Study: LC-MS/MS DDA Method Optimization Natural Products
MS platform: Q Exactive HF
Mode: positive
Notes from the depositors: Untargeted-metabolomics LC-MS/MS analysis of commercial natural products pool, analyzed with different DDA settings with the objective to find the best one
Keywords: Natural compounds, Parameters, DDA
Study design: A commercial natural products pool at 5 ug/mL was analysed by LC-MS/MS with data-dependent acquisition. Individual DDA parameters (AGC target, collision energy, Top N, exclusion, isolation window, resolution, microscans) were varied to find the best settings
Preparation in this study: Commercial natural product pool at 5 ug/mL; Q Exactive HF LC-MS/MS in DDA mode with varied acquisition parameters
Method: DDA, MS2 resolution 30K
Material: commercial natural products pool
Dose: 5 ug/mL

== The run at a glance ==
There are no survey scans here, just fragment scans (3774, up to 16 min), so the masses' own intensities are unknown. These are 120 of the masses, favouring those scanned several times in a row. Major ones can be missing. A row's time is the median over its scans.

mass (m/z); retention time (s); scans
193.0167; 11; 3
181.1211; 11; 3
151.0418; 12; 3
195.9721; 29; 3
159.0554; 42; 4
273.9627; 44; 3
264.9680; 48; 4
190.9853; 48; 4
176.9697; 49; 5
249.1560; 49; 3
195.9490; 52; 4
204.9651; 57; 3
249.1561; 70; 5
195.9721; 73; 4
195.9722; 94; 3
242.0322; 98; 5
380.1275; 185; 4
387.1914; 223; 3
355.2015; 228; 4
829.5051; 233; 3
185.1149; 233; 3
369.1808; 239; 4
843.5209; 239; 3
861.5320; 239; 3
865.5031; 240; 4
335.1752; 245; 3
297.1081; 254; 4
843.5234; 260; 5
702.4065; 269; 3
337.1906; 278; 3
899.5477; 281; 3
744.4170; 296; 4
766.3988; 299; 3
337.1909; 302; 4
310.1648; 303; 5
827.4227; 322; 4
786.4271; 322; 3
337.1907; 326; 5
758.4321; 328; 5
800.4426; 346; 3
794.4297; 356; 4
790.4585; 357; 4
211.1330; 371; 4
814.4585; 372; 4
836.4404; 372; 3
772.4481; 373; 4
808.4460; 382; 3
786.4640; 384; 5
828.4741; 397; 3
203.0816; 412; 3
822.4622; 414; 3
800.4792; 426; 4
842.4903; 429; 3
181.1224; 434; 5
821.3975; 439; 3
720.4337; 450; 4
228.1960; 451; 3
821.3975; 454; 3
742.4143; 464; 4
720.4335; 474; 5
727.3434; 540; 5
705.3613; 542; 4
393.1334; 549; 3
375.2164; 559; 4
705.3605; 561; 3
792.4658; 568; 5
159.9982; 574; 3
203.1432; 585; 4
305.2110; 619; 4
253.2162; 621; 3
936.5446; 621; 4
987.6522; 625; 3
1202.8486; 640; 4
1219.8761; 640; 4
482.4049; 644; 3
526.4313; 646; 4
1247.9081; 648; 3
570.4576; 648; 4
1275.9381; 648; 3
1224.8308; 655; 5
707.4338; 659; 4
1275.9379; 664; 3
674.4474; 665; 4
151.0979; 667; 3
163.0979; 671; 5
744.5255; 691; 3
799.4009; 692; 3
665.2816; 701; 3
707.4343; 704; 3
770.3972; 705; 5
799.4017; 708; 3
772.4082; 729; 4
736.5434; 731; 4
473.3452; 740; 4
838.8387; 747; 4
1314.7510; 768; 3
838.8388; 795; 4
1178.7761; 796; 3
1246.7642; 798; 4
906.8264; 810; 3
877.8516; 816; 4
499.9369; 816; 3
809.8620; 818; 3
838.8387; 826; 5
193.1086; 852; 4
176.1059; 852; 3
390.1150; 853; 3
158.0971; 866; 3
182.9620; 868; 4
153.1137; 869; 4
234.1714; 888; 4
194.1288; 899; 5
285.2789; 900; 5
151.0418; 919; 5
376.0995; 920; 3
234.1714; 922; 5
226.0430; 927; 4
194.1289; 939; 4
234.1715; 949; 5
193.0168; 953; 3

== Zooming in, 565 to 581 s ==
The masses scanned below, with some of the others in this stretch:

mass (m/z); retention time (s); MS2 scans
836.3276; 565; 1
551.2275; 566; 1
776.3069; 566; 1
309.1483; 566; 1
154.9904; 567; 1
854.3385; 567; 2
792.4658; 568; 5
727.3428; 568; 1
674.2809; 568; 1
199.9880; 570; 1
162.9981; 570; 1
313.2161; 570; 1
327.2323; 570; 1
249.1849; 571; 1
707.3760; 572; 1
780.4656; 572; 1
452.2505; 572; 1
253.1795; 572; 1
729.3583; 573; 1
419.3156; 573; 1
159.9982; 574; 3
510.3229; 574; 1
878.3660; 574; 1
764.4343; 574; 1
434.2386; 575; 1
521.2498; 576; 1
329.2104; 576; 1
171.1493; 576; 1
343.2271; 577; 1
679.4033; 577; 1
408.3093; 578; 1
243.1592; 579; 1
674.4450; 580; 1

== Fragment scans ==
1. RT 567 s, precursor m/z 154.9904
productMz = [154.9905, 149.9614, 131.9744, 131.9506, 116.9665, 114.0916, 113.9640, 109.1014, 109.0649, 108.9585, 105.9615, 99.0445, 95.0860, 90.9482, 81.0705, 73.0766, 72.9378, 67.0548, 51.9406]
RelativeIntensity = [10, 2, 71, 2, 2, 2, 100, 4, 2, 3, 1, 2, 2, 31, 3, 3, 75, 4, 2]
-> Likely inorganic or metal-containing ion.

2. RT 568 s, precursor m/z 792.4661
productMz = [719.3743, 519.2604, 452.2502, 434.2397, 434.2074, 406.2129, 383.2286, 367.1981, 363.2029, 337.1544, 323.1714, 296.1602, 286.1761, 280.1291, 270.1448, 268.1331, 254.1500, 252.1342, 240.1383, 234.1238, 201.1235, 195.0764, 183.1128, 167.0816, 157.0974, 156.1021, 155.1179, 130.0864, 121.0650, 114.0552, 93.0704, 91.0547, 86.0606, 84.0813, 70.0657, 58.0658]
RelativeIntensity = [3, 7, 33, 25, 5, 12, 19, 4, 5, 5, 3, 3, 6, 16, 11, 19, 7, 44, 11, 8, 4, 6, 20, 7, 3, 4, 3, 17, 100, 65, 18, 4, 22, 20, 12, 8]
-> Fragments with one fitting formula: 167.0816 C8H11N2O2+, 130.0864 C6H12NO2+, 121.0650 C8H9O+, 114.0552 C5H8NO2+, 93.0704 C7H9+, 86.0606 C4H8NO+, 84.0813 C5H10N+, 70.0657 C4H8N+. Commonly read as 84.0813 (lysine or pipecolate immonium), though other structures fit.

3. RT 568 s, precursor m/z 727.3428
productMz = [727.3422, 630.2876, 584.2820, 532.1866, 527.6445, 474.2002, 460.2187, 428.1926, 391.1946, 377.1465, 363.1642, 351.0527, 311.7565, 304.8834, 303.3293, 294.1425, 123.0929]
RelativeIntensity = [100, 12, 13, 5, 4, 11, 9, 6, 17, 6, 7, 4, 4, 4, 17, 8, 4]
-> Ion formula C37H48N6NaO8+; adduct and structure open. Likely class: Peptidomimetics.
Annotated peaks:
- 294.1425: C12H21N3NaO4+
- 363.1642: C15H24N4NaO5+
- 584.2820: C28H41N4NaO8+•
- 727.3422: C37H48N6NaO8+ (precursor)

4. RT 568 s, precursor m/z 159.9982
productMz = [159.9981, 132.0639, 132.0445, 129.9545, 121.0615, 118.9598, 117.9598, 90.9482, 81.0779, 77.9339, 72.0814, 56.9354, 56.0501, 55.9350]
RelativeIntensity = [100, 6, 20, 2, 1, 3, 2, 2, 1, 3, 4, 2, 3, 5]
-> Not annotated.

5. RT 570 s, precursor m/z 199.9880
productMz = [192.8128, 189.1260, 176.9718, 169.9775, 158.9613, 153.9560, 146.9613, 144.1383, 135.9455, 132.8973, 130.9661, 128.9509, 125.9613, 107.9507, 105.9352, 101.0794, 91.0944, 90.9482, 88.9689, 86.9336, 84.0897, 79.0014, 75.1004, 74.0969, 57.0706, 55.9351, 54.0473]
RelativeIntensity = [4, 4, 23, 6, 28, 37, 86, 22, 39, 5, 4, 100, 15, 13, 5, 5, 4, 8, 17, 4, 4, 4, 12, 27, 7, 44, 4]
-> Likely inorganic or metal-containing ion.

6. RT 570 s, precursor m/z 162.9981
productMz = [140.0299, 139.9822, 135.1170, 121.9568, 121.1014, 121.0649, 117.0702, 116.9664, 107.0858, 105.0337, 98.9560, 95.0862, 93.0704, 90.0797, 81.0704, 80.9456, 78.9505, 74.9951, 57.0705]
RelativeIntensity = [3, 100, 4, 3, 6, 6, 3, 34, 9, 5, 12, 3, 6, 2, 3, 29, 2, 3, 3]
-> Likely inorganic or metal-containing ion.

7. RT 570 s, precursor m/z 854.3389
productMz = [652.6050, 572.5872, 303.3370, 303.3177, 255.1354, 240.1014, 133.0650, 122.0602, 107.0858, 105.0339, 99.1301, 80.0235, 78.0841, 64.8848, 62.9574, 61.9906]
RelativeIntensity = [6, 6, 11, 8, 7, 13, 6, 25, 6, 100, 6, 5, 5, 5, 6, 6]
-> Fragments with one fitting formula: 122.0602 C7H8NO+, 107.0858 C8H11+. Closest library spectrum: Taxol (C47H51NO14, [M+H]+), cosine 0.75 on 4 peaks; too weak to name it.

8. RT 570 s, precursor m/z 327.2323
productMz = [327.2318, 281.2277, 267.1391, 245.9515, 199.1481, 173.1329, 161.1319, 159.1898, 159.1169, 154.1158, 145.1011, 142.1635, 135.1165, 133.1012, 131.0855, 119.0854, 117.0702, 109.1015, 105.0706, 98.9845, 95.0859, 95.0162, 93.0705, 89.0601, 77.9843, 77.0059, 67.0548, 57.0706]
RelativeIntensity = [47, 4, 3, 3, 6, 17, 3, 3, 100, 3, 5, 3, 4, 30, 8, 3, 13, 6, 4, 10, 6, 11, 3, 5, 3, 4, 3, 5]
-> C22H31O2+; most likely C22H30O2 as [M+H]+. No structure assigned. Likely class: Prenol lipids.
Annotated peaks:
- 57.0706: C4H9+
- 95.0859: C7H11+
- 109.1015: C8H13+
- 117.0702: C9H9+
- 131.0855: C10H11+ (loss of C12H20O2)
- 133.1012: C10H13+ (loss of C12H18O2)
- 135.1165: C10H15+ (loss of C12H16O2)
- 145.1011: C11H13+ (loss of C11H18O2)
- 159.1169: C12H15+ (loss of C10H16O2)
- 173.1329: C13H17+ (loss of C9H14O2)
- 199.1481: C15H19+ (loss of C7H12O2)
- 281.2277: C21H29+ (loss of CH2O2)
- 327.2318: C22H31O2+ (precursor)
Structure candidates for C22H30O2 [M+H]+, most likely first:
- CC(C)c1ccc2c(c1)CCC1C(C)(C=CC(=O)O)CCCC21C: 0.32
- C=Cc1cc2c(cc1C(C)C)CCC1C(C)(C(=O)O)CCCC21C: 0.17
- none of these: 0.51

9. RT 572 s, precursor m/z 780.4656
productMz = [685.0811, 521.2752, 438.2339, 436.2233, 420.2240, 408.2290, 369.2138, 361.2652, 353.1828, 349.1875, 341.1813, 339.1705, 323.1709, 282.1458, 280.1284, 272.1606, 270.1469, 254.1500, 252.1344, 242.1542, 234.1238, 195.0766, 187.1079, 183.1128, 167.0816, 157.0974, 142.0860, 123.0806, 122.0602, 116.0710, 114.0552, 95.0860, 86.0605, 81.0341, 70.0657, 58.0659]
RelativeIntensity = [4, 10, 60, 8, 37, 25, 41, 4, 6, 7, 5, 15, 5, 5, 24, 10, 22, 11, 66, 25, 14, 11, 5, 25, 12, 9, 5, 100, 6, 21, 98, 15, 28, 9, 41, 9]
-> Fragments with one fitting formula: 167.0816 C8H11N2O2+, 157.0974 C7H13N2O2+, 123.0806 C8H11O+, 122.0602 C7H8NO+, 116.0710 C5H10NO2+, 114.0552 C5H8NO2+, 95.0860 C7H11+, 86.0605 C4H8NO+, 81.0341 C5H5O+, 70.0657 C4H8N+. Commonly read as 70.0657 (proline immonium), though other structures fit.

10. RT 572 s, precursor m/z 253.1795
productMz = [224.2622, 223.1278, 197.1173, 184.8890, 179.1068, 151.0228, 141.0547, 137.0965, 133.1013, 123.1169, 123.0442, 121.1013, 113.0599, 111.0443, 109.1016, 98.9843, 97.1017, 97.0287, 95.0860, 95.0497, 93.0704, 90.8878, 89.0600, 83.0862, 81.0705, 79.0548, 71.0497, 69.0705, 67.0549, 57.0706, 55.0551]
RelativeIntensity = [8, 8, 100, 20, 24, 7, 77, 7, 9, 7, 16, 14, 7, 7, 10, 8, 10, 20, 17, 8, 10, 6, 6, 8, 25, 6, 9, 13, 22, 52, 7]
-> C15H25O3+; most likely C15H24O3 as [M+H]+. No structure assigned.
Annotated peaks:
- 55.0551: C4H7+ (loss of C11H18O3)
- 57.0706: C4H9+ (loss of C11H16O3)
- 67.0549: C5H7+ (loss of C10H18O3)
- 69.0705: C5H9+ (loss of C10H16O3)
- 71.0497: C4H7O+ (loss of C11H18O2)
- 79.0548: C6H7+ (loss of C9H18O3)
- 81.0705: C6H9+ (loss of C9H16O3)
- 83.0862: C6H11+ (loss of C9H14O3)
- 93.0704: C7H9+ (loss of C8H16O3)
- 95.0497: C6H7O+ (loss of C9H18O2)
- 95.0860: C7H11+ (loss of C8H14O3)
- 97.0287: C5H5O2+ (loss of C10H20O)
- 97.1017: C7H13+ (loss of C8H12O3)
- 109.1016: C8H13+ (loss of C7H12O3)
- 111.0443: C6H7O2+ (loss of C9H18O)
- 113.0599: C6H9O2+ (loss of C9H16O)
- 121.1013: C9H13+ (loss of C6H12O3)
- 123.0442: C7H7O2+ (loss of C8H18O)
- 123.1169: C9H15+ (loss of C6H10O3)
- 133.1013: C10H13+ (loss of C5H12O3)
- 137.0965: C9H13O+ (loss of C6H12O2)
- 141.0547: C7H9O3+ (loss of C8H16)
- 179.1068: C11H15O2+ (loss of C4H10O)
- 197.1173: C11H17O3+ (loss of C4H8)
Structure candidates for C15H24O3 [M+H]+, most likely first:
- 5,7-ditert-butyl-8-oxabicyclo[3.2.1]octane-3,6-dione, CC(C)(C)C1C(=O)C2(C(C)(C)C)CC(=O)CC1O2: 0.09
- CC(C)(C)CC(=O)C=CC=CC(=O)OC(C)(C)C (in silico): 0.04
- none of these: 0.87

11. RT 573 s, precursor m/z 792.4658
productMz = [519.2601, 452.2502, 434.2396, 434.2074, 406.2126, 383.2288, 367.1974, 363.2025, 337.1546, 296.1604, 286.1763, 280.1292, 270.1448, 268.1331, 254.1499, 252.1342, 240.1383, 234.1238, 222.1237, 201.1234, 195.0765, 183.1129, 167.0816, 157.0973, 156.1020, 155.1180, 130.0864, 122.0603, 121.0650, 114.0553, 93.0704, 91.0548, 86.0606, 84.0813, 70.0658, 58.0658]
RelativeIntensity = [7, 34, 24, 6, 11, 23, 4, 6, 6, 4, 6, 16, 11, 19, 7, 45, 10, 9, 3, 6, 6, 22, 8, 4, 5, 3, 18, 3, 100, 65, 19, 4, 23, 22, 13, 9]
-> Fragments with one fitting formula: 167.0816 C8H11N2O2+, 130.0864 C6H12NO2+, 121.0650 C8H9O+, 114.0553 C5H8NO2+, 93.0704 C7H9+, 86.0606 C4H8NO+, 84.0813 C5H10N+, 70.0658 C4H8N+. Commonly read as 84.0813 (lysine or pipecolate immonium), though other structures fit.

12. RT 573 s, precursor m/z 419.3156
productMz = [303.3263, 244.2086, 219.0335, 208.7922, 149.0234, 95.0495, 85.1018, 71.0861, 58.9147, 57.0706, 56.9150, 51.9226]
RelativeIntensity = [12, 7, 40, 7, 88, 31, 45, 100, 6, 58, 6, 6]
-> C26H43O4+; most likely C26H42O4 as [M+H]+. No structure assigned.
Annotated peaks:
- 57.0706: C4H9+
- 71.0861: C5H11+
- 85.1018: C6H13+
- 95.0495: C6H7O+
- 149.0234: C8H5O3+

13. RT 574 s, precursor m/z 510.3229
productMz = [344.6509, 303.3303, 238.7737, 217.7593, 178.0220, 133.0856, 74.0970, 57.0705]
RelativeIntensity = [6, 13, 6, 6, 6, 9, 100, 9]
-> Fragments with one fitting formula: 133.0856 C6H13O3+, 74.0970 C4H12N+, 57.0705 C4H9+.

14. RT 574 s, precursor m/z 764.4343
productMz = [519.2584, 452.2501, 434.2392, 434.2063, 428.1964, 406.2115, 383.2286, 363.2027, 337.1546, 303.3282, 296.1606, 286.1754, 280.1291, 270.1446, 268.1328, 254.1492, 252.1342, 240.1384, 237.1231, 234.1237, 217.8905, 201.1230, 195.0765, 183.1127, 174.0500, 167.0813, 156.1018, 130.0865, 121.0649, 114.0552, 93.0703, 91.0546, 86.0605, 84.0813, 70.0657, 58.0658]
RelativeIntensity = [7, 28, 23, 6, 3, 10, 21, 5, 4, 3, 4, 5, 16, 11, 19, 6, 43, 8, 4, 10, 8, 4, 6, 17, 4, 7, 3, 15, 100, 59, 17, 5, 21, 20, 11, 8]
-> Ion formula probably C40H58N7O8+.
Annotated peaks:
- 58.0658: C3H8N+
- 70.0657: C4H8N+
- 84.0813: C5H10N+
- 86.0605: C4H8NO+
- 91.0546: C7H7+
- 93.0703: C7H9+
- 114.0552: C5H8NO2+
- 121.0649: C8H9O+
- 130.0865: C6H12NO2+
- 167.0813: C8H11N2O2+
- 183.1127: C9H15N2O2+
- 195.0765: C9H11N2O3+
- 234.1237: C12H16N3O2+
- 240.1384: C16H18NO+
- 252.1342: C12H18N3O3+
- 268.1328: C17H18NO2+
- 270.1446: C12H20N3O4+
- 280.1291: C13H18N3O4+
- 337.1546: C20H21N2O3+
- 383.2286: C18H31N4O5+
- 434.2392: C21H32N5O5+
- 452.2501: C21H34N5O6+

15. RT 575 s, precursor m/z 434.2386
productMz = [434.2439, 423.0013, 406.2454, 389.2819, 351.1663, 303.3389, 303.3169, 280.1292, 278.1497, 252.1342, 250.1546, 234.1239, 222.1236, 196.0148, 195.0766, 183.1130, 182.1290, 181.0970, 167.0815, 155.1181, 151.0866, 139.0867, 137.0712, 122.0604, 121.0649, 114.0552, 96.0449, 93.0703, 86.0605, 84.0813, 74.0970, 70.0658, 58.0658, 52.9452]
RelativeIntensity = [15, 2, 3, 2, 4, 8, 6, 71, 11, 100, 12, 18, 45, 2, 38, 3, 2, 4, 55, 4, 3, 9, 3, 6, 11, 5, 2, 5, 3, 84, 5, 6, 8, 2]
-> Ion formula probably C21H32N5O5+. Another ion of the same compound would help confirm this.
Annotated peaks:
- 58.0658: C3H8N+
- 70.0658: C4H8N+
- 74.0970: C4H12N+
- 84.0813: C5H10N+
- 93.0703: C7H9+
- 114.0552: C5H8NO2+
- 121.0649: C8H9O+
- 122.0604: C7H8NO+
- 139.0867: C7H11N2O+
- 155.1181: C8H15N2O+
- 167.0815: C8H11N2O2+
- 181.0970: C9H13N2O2+
- 195.0766: C9H11N2O3+
- 222.1236: C11H16N3O2+
- 234.1239: C12H16N3O2+
- 250.1546: C13H20N3O2+ (loss of C8H12N2O3)
- 252.1342: C12H18N3O3+ (loss of C9H14N2O2)
- 278.1497: C14H20N3O3+ (loss of C7H12N2O2)
- 280.1292: C13H18N3O4+ (loss of C8H14N2O)
- 351.1663: C16H23N4O5+ (loss of C5H9N)
- 434.2439: C21H32N5O5+ (precursor)

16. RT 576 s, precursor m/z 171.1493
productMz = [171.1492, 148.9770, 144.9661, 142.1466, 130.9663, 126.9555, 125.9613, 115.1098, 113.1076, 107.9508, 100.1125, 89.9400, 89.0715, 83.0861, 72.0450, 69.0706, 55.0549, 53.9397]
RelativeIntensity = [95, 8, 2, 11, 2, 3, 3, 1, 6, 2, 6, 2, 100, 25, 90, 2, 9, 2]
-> C9H19N2O+; most likely C9H18N2O as [M+H]+. No structure assigned.
Annotated peaks:
- 55.0549: C4H7+ (loss of C5H12N2O)
- 72.0450: C3H6NO+ (loss of C6H13N)
- 83.0861: C6H11+ (loss of C3H8N2O)
- 89.0715: C3H9N2O+ (loss of C6H10)
- 100.1125: C6H14N+ (loss of C3H5NO)
- 113.1076: C6H13N2+ (loss of C3H6O)
- 171.1492: C9H19N2O+ (precursor)
Structure candidates for C9H18N2O [M+H]+, most likely first:
- 3-Cyclohexyl-1,1-dimethylurea, CN(C)C(=O)NC1CCCCC1: 0.15
- none of these: 0.85

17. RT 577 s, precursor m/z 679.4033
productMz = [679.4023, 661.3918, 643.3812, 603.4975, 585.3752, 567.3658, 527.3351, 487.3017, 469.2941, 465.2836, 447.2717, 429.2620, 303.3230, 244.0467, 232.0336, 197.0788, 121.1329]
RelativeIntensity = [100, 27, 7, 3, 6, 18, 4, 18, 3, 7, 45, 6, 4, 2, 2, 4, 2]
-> Tentatively Monensin B, COC(C(C)C(=O)O)C(C)C1OC2(CCC(C)(C3CCC(C)(C4OC(C5OC(O)(CO)C(C)CC5C)CC4C)O3)O2)CC(O)C1C or a related isomer (C35H60O11, [M+Na]+). Likely class: Fatty Acyls.
Annotated peaks:
- 197.0788: C8H14NaO4+
- 429.2620: C24H38NaO5+
- 447.2717: C24H40NaO6+
- 465.2836: C24H42NaO7+
- 469.2941: C27H42NaO5+
- 527.3351: C30H48NaO6+ (loss of C5H12O5)
- 585.3752: C33H54NaO7+ (loss of C2H6O4)
- 661.3918: C35H58NaO10+ (loss of H2O)
- 679.4023: C35H60NaO11+ (precursor)
Structure candidates for C35H60O11 [M+Na]+, most likely first:
- Monensin B, COC(C(C)C(=O)O)C(C)C1OC2(CCC(C)(C3CCC(C)(C4OC(C5OC(O)(CO)C(C)CC5C)CC4C)O3)O2)CC(O)C1C: 0.25
- none of these: 0.75

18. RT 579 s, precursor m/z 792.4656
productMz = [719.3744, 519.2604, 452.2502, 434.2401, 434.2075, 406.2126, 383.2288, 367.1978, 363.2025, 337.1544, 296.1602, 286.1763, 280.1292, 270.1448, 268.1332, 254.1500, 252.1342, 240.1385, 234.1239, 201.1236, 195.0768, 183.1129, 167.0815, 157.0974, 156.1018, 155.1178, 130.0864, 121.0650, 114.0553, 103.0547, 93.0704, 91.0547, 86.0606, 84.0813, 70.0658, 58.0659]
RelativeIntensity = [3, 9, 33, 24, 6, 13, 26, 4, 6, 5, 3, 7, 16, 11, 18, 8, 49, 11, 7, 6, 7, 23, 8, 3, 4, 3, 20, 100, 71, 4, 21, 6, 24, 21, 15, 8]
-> Fragments with one fitting formula: 167.0815 C8H11N2O2+, 130.0864 C6H12NO2+, 121.0650 C8H9O+, 114.0553 C5H8NO2+, 93.0704 C7H9+, 91.0547 C7H7+, 86.0606 C4H8NO+, 84.0813 C5H10N+, 70.0658 C4H8N+. Commonly read as 84.0813 (lysine or pipecolate immonium), 70.0658 (proline immonium), though other structures fit.

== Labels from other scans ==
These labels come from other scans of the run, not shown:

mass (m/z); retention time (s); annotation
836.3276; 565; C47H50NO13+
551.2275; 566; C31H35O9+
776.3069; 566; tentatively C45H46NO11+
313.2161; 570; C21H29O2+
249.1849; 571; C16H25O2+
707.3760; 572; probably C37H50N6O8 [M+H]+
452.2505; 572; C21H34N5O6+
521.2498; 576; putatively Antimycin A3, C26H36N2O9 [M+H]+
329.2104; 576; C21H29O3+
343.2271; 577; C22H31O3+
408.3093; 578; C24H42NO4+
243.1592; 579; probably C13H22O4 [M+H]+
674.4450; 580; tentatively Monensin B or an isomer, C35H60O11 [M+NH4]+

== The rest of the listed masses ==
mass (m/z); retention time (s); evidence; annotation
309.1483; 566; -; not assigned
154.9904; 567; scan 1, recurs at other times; probably an inorganic or metal-containing ion (perhaps background, or a peak's tail)
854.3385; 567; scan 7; not assigned
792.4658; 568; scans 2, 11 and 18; not assigned
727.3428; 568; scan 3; C37H48N6NaO8+
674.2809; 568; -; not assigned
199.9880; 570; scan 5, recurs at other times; probably an inorganic or metal-containing ion (perhaps background, or a peak's tail)
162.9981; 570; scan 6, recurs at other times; probably an inorganic or metal-containing ion (perhaps background, or a peak's tail)
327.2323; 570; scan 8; probably C22H30O2 [M+H]+
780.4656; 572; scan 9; not assigned
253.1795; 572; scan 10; probably C15H24O3 [M+H]+
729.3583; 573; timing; probably [M+Na]+ of the molecule that gives 707.3760 (C37H50N6O8)
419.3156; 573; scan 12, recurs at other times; probably C26H42O4 [M+H]+ (perhaps background, or a peak's tail)
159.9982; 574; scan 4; not assigned
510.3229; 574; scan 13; not assigned
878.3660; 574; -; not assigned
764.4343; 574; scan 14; tentatively C40H58N7O8+
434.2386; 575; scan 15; tentatively C21H32N5O5+
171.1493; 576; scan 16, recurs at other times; probably C9H18N2O [M+H]+ (perhaps background, or a peak's tail)
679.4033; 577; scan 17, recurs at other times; tentatively Monensin B or an isomer, C35H60O11 [M+Na]+ (perhaps background, or a peak's tail)

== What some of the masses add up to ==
- At 572 s, 2 masses probably come from one molecule, C37H50N6O8: 707.3760 [M+H]+ and 729.3583 [M+Na]+.